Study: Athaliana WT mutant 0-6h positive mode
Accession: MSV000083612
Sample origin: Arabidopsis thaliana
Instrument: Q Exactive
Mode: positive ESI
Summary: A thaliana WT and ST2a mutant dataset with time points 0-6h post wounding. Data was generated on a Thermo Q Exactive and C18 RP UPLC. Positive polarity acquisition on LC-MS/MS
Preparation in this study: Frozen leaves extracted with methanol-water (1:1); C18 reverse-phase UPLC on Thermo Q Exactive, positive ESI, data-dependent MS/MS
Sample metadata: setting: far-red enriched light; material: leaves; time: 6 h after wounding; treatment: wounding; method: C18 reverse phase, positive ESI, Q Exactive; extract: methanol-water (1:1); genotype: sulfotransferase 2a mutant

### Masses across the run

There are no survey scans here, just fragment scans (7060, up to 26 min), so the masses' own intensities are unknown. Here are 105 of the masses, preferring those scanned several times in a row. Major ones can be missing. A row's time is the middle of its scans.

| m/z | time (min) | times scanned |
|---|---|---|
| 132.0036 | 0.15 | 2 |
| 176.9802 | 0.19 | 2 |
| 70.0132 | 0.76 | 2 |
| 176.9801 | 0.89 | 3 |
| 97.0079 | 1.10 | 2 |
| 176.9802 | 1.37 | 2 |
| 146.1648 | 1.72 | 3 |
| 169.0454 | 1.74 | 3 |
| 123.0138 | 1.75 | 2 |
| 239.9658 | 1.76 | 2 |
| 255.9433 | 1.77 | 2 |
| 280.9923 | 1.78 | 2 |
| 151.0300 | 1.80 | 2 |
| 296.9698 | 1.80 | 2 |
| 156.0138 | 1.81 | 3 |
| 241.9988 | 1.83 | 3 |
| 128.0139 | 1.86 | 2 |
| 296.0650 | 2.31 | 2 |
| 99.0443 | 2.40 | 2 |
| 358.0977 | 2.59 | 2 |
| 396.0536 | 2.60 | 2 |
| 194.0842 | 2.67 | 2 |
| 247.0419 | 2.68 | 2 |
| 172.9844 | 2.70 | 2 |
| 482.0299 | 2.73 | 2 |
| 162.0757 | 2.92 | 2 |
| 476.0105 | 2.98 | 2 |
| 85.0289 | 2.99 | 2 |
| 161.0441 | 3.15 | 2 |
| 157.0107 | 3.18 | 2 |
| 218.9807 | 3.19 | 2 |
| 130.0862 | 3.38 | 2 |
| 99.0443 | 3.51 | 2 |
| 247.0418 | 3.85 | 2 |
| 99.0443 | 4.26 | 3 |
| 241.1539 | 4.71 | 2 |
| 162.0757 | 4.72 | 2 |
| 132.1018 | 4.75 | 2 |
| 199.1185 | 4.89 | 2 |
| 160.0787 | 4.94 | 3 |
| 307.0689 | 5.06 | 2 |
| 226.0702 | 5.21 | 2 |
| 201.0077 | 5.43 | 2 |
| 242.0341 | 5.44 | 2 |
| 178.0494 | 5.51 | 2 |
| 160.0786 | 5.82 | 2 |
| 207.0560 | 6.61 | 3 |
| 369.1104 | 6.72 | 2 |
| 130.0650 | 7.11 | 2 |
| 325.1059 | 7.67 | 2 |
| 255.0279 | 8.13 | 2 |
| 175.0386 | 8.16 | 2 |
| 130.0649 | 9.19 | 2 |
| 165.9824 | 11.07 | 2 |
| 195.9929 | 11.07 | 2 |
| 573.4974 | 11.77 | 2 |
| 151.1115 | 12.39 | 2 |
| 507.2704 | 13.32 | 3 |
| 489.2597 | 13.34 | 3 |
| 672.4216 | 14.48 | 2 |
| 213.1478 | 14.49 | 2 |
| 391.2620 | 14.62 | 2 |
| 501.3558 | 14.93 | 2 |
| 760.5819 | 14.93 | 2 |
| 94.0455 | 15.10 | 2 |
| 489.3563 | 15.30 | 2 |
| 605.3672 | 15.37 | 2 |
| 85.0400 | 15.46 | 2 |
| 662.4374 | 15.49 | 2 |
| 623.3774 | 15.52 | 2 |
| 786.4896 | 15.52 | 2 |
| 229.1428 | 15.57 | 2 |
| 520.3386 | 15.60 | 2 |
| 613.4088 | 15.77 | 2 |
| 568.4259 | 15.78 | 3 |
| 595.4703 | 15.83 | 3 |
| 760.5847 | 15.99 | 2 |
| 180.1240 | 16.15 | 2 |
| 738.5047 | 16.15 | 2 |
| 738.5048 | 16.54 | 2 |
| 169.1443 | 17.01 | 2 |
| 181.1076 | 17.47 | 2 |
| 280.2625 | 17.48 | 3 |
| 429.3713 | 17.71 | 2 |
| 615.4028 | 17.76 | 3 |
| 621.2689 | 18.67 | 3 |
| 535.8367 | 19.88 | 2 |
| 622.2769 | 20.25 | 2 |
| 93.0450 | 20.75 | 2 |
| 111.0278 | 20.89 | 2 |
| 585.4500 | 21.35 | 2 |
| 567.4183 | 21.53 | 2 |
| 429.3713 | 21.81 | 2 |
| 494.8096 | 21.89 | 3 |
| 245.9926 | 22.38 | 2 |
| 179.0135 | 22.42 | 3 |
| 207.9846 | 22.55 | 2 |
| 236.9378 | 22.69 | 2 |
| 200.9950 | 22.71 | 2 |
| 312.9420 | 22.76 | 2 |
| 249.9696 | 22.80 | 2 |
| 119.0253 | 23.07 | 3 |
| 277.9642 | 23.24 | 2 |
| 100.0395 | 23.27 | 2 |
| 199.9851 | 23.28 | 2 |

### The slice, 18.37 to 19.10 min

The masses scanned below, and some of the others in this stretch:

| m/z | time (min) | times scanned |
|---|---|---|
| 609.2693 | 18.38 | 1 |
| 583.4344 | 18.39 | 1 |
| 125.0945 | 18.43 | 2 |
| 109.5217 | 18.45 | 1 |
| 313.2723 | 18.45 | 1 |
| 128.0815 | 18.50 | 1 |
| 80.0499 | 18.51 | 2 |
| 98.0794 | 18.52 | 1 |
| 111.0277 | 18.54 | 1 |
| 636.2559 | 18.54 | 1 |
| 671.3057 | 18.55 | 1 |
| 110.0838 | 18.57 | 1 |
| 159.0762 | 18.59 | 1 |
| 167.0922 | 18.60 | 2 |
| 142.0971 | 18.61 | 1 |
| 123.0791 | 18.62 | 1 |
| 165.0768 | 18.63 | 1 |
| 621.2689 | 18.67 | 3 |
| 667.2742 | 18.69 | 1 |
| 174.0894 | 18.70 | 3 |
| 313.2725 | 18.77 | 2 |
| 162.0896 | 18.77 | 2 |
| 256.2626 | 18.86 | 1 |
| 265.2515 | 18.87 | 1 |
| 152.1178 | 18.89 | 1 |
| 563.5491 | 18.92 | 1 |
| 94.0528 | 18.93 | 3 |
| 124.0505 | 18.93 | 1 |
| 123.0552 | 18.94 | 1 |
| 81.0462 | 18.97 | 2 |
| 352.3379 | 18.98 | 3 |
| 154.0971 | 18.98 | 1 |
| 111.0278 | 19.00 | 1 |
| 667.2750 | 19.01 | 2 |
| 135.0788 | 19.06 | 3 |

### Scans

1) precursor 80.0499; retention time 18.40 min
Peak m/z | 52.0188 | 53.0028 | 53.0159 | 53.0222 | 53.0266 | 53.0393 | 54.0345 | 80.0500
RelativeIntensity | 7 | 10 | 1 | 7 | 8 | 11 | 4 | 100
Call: Precursor loses HCN to 53.0393, C2H4 to 52.0188. Low-mass fragments fit 54.0345 C3H4N+, 53.0393 C4H5+, 52.0188 C3H2N+.

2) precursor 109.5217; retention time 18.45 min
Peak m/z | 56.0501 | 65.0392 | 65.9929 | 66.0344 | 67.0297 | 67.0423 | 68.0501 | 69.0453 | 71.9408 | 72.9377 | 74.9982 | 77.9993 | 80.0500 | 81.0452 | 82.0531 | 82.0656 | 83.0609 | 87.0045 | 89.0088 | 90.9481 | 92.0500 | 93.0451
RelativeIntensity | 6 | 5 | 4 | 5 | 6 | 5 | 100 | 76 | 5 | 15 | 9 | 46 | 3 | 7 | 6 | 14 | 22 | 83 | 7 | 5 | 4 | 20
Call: Not annotated.

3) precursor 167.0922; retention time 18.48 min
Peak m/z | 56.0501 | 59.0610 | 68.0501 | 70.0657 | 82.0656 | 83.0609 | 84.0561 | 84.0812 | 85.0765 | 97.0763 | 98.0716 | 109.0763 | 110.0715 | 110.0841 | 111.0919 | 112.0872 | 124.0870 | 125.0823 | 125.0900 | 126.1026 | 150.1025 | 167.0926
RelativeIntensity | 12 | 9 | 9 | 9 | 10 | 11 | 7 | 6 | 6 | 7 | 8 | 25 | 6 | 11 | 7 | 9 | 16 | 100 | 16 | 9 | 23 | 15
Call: Ion C7H11N4O+, likely [M+H]+ of C7H10N4O; structure open. Class: Organonitrogen compounds.
Annotated peaks:
- 56.0501 C3H6N+
- 59.0610 C2H7N2+
- 68.0501 C4H6N+
- 70.0657 C4H8N+
- 82.0656 C5H8N+
- 83.0609 C4H7N2+
- 84.0561 C3H6N3+
- 84.0812 C5H10N+
- 85.0765 C4H9N2+
- 97.0763 C5H9N2+
- 98.0716 C4H8N3+
- 109.0763 C6H9N2+
- 110.0715 C5H8N3+
- 111.0919 C6H11N2+
- 112.0872 C5H10N3+
- 124.0870 C6H10N3+
- 125.0823 C5H9N4+
- 167.0926 C7H11N4O+ precursor
Ranked candidates for C7H10N4O [M+H]+:
- CC(=O)Nc1nc(C)nc(C)n1 (in silico) 0.09
- CC(=O)Nc1nnc(C)c(C)n1 (in silico) 0.05
- N-(4-amino-2-methylpyrimidin-5-yl)acetamide, CC(=O)Nc1cnc(C)nc1N 0.04
- none of these 0.82

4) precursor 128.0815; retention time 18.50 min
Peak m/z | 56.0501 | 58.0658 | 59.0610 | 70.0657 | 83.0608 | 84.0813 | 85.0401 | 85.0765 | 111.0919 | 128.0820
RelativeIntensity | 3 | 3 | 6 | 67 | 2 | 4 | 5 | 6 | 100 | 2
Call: Tentative composition C5H10N3O+. Some main peaks are unassigned, so the spectrum may be mixed.

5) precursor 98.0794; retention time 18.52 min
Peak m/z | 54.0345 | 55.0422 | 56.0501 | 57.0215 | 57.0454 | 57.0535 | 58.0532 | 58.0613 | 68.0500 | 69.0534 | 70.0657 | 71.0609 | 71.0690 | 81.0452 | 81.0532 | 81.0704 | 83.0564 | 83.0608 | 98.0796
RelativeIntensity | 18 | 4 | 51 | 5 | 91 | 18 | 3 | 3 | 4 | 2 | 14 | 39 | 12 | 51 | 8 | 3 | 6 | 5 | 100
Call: Tentative composition C5H9N2+. The selected precursor is its M+1 isotope peak.

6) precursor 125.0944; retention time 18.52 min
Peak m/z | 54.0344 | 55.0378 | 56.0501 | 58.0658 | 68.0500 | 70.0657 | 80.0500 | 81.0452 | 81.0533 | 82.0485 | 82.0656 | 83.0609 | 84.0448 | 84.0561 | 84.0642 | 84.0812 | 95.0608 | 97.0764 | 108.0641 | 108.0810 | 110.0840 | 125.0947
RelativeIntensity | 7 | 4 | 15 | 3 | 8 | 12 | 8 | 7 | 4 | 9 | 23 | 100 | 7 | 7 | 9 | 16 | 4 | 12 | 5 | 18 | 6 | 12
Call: Low-mass fragments fit 97.0764 C5H9N2+, 84.0812 C5H10N+, 83.0609 C4H7N2+, 82.0656 C5H8N+, 81.0452 C4H5N2+, 80.0500 C5H6N+, 70.0657 C4H8N+, 68.0500 C4H6N+, 56.0501 C3H6N+, 54.0344 C3H4N+. Possible markers: 84.0812 (lysine or pipecolate immonium).

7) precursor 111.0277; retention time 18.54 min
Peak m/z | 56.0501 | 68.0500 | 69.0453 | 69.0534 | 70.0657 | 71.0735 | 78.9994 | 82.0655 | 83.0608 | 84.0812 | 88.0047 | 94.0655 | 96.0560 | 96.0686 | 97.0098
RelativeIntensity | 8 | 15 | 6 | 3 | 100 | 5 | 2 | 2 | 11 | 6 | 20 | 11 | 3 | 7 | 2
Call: No confident match or formula.

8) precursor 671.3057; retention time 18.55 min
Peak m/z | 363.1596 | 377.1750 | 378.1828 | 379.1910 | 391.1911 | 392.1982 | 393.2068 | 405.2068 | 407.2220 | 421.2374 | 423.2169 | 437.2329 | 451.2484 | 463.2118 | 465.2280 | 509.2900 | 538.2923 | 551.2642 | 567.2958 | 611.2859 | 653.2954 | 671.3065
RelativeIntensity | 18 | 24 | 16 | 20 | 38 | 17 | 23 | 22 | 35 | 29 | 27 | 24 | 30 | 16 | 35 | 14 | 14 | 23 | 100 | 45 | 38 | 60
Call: Precursor loses C2H4O2 to 611.2859. Tentative formulas, best first: C36H47O12+, score 0.75; C37H43N4O8+, score 0.13. The first would be C36H46O12 as [M+H]+. Under C36H47O12+: assigned ions: 653.2954 C36H45O11+, 611.2859 C34H43O10+, 567.2958 C33H43O8+, 551.2642 C32H39O8+, 509.2900 C31H41O6+, 465.2280 C28H33O6+, 463.2118 C28H31O6+, 451.2484 C28H35O5+, 437.2329 C27H33O5+, 423.2169 C26H31O5+, 421.2374 C27H33O4+, 407.2220 C26H31O4+, 405.2068 C26H29O4+, 393.2068 C25H29O4+, 391.1911 C25H27O4+, 379.1910 C24H27O4+, 377.1750 C24H25O4+, 363.1596 C23H23O4+.

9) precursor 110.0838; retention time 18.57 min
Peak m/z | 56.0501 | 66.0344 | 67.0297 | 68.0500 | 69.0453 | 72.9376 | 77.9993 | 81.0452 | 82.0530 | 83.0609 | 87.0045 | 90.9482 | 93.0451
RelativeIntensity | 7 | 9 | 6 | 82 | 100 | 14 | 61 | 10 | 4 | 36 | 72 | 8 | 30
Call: Low-mass fragments fit 83.0609 C4H7N2+, 81.0452 C4H5N2+, 69.0453 C3H5N2+, 68.0500 C4H6N+, 67.0297 C3H3N2+, 66.0344 C4H4N+, 56.0501 C3H6N+.

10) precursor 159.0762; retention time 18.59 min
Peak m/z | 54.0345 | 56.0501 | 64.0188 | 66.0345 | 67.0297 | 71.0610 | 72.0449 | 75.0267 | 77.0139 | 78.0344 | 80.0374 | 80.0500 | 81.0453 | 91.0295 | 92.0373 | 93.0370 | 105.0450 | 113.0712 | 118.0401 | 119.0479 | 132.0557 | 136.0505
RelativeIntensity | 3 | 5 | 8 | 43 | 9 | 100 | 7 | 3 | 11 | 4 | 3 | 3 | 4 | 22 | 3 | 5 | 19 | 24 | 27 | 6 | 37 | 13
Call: Precursor loses CH2O2 to 113.0712, 3 H2O to 105.0450. Low-mass fragments fit 113.0712 C5H9N2O+, 72.0449 C3H6NO+, 71.0610 C3H7N2+, 67.0297 C3H3N2+, 66.0345 C4H4N+.

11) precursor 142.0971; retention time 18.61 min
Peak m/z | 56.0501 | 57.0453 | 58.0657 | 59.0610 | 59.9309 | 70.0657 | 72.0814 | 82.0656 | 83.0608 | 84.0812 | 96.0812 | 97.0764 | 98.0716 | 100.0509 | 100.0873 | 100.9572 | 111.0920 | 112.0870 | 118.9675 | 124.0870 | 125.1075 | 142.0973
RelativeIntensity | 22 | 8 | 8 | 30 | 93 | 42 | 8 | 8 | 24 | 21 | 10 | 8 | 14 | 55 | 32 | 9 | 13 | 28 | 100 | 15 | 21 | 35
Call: Composition C6H12N3O+; not identified further.
Annotated peaks:
- 56.0501 C3H6N+
- 57.0453 C2H5N2+
- 58.0657 C3H8N+
- 59.0610 C2H7N2+
- 70.0657 C4H8N+
- 72.0814 C4H10N+
- 82.0656 C5H8N+
- 83.0608 C4H7N2+
- 84.0812 C5H10N+
- 97.0764 C5H9N2+
- 98.0716 C4H8N3+
- 100.0509 C3H6N3O+
- 100.0873 C4H10N3+
- 112.0870 C5H10N3+
- 124.0870 C6H10N3+
- 142.0973 C6H12N3O+ precursor

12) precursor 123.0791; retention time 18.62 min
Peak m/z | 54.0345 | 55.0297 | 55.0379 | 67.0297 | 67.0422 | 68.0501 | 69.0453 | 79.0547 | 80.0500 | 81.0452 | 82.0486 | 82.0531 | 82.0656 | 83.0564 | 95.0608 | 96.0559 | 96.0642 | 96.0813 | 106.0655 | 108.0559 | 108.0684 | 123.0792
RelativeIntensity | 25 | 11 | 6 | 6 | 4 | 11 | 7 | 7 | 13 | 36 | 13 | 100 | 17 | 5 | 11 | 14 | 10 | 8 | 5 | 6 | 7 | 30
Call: Low-mass fragments fit 108.0559 C5H6N3+, 96.0559 C4H6N3+, 95.0608 C5H7N2+, 82.0656 C5H8N+, 81.0452 C4H5N2+, 80.0500 C5H6N+, 79.0547 C6H7+, 69.0453 C3H5N2+, 68.0501 C4H6N+, 67.0297 C3H3N2+, 55.0297 C2H3N2+, 54.0345 C3H4N+.

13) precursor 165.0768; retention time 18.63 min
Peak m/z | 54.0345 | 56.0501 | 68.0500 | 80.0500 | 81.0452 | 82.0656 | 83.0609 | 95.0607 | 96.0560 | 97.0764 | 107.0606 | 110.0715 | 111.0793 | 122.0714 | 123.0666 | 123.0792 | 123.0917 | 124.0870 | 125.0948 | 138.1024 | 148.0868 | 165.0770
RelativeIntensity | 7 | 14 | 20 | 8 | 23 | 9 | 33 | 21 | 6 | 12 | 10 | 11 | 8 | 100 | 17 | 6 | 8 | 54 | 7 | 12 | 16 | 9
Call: Ion C7H9N4O+, likely [M+H]+ of C7H8N4O; structure open.
Annotated peaks:
- 54.0345 C3H4N+
- 56.0501 C3H6N+
- 68.0500 C4H6N+
- 80.0500 C5H6N+
- 81.0452 C4H5N2+
- 82.0656 C5H8N+
- 83.0609 C4H7N2+
- 95.0607 C5H7N2+
- 96.0560 C4H6N3+
- 97.0764 C5H9N2+
- 107.0606 C6H7N2+
- 110.0715 C5H8N3+
- 122.0714 C6H8N3+
- 123.0666 C5H7N4+
- 165.0770 C7H9N4O+ precursor

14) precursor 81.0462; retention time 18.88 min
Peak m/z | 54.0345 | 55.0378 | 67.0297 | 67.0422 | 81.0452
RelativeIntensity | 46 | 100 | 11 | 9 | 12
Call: Ion C4H5N2+, likely [M+H]+ of C4H4N2; structure open. Some main peaks are unassigned, so the spectrum may be mixed.

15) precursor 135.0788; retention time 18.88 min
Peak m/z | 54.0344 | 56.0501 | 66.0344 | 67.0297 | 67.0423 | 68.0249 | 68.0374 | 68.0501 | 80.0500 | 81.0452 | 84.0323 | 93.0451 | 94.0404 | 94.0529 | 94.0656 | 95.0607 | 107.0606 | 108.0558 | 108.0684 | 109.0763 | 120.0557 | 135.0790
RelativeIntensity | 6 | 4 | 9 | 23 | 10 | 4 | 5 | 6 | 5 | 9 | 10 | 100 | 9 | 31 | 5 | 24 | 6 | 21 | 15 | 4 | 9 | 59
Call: Precursor loses HCN to 108.0684. Low-mass fragments fit 120.0557 C6H6N3+, 108.0558 C5H6N3+, 107.0606 C6H7N2+, 95.0607 C5H7N2+, 94.0404 C4H4N3+, 93.0451 C5H5N2+, 81.0452 C4H5N2+, 68.0501 C4H6N+, 67.0297 C3H3N2+, 66.0344 C4H4N+.

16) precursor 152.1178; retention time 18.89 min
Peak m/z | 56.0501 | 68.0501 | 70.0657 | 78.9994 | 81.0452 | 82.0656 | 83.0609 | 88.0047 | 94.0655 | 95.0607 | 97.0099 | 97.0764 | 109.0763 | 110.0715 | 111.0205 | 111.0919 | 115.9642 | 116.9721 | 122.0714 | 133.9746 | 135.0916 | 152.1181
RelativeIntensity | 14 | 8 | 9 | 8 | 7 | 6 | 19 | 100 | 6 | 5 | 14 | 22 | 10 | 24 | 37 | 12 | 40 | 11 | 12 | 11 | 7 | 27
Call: Tentative composition C8H14N3+. Some main peaks are unassigned, so the spectrum may be mixed.

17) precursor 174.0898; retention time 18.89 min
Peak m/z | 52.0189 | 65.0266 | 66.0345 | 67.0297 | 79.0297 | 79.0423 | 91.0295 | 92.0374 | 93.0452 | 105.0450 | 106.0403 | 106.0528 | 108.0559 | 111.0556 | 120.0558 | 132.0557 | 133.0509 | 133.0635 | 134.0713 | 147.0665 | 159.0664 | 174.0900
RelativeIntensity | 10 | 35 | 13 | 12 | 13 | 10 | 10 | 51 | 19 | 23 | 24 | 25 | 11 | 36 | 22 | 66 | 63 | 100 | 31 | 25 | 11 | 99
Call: Low-mass fragments fit 134.0713 C7H8N3+, 132.0557 C7H6N3+, 120.0558 C6H6N3+, 108.0559 C5H6N3+, 106.0403 C5H4N3+, 105.0450 C6H5N2+, 67.0297 C3H3N2+, 66.0345 C4H4N+, 52.0189 C3H2N+.

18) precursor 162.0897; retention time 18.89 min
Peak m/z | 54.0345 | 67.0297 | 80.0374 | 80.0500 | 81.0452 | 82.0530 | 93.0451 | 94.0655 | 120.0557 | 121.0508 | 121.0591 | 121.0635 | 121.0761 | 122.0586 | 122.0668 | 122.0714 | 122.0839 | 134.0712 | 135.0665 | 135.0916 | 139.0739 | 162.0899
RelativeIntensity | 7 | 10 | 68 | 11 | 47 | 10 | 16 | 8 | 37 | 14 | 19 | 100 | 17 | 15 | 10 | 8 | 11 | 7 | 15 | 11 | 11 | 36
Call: Low-mass fragments fit 134.0712 C7H8N3+, 122.0714 C6H8N3+, 121.0761 C7H9N2+, 120.0557 C6H6N3+, 94.0655 C6H8N+, 93.0451 C5H5N2+, 80.0500 C5H6N+, 54.0345 C3H4N+.

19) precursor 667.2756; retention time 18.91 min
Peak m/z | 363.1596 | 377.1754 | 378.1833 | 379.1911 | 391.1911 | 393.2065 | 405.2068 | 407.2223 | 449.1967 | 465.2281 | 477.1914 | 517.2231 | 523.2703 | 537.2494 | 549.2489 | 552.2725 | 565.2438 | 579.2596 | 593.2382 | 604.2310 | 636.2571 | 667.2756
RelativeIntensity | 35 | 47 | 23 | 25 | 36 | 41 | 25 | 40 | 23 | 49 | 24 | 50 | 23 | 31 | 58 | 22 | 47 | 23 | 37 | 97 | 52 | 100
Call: Tentative composition C37H39N4O8+. This scan alone may not settle the call.
Annotated peaks:
- 363.1596 C23H23O4+
- 393.2065 C25H29O4+
- 552.2725 C33H36N4O4+•
- 593.2382 C34H33N4O6+
- 604.2310 C35H32N4O6+•
- 636.2571 C36H36N4O7+•
- 667.2756 C37H39N4O8+ precursor

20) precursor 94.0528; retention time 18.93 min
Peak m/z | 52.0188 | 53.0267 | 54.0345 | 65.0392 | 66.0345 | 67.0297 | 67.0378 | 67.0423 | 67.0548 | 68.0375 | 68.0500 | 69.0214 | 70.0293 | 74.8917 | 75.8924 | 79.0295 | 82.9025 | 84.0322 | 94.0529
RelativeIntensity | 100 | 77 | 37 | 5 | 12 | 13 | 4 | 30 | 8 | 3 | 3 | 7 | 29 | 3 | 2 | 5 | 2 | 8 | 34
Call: Precursor loses HCN to 67.0423. Low-mass fragments fit 67.0297 C3H3N2+, 66.0345 C4H4N+, 54.0345 C3H4N+, 52.0188 C3H2N+.

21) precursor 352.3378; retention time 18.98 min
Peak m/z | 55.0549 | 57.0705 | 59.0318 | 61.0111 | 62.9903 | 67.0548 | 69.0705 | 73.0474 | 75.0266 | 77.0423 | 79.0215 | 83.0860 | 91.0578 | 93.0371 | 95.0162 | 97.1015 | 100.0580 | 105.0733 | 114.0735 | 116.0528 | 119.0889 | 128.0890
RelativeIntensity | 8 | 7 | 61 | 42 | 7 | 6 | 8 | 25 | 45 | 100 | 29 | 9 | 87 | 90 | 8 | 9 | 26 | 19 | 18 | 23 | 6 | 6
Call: Low-mass fragments fit 97.1015 C7H13+, 83.0860 C6H11+, 69.0705 C5H9+, 67.0548 C5H7+, 57.0705 C4H9+, 55.0549 C4H7+.

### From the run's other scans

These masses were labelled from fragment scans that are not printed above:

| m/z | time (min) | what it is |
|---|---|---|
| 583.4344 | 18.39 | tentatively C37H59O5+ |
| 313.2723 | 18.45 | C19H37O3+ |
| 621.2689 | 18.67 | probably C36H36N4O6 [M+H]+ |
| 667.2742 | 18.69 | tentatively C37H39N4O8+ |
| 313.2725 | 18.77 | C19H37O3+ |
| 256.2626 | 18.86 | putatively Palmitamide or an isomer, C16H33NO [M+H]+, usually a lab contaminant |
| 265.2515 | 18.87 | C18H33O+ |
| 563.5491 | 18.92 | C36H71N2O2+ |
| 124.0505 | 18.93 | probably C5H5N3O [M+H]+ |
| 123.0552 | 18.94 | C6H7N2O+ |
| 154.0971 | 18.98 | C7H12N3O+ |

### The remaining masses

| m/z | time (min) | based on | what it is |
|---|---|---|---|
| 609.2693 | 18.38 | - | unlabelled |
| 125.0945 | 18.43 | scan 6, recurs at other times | unlabelled (perhaps background, or a peak's tail) |
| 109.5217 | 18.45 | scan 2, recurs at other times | unlabelled (perhaps background, or a peak's tail) |
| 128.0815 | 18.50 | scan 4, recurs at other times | tentatively C5H10N3O+ (the spectrum may be mixed) (perhaps background, or a peak's tail) |
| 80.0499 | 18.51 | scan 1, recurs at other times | unlabelled (perhaps background, or a peak's tail) |
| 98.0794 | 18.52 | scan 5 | perhaps an isotope peak of C5H9N2+ |
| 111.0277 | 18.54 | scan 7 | unlabelled |
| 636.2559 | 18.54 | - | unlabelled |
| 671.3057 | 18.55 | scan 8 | unlabelled |
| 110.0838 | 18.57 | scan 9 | unlabelled |
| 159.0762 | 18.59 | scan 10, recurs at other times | unlabelled (perhaps background, or a peak's tail) |
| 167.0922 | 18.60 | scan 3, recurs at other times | probably C7H10N4O [M+H]+ (perhaps background, or a peak's tail) |
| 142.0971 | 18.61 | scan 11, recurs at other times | C6H12N3O+ (perhaps background, or a peak's tail) |
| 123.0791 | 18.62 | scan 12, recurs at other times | unlabelled (perhaps background, or a peak's tail) |
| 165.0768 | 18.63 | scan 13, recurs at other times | probably C7H8N4O [M+H]+ (perhaps background, or a peak's tail) |
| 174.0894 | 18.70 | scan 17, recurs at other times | unlabelled (perhaps background, or a peak's tail) |
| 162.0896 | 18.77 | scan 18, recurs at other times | unlabelled (perhaps background, or a peak's tail) |
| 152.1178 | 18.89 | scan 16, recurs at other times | tentatively C8H14N3+ (the spectrum may be mixed) (perhaps background, or a peak's tail) |
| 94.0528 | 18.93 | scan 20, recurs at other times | unlabelled (perhaps background, or a peak's tail) |
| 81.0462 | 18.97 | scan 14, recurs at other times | probably C4H4N2 [M+H]+ (the spectrum may be mixed) (perhaps background, or a peak's tail) |
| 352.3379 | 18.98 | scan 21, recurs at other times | unlabelled (perhaps background, or a peak's tail) |
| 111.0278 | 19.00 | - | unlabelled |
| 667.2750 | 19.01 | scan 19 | tentatively C37H39N4O8+ |
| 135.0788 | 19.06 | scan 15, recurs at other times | unlabelled (perhaps background, or a peak's tail) |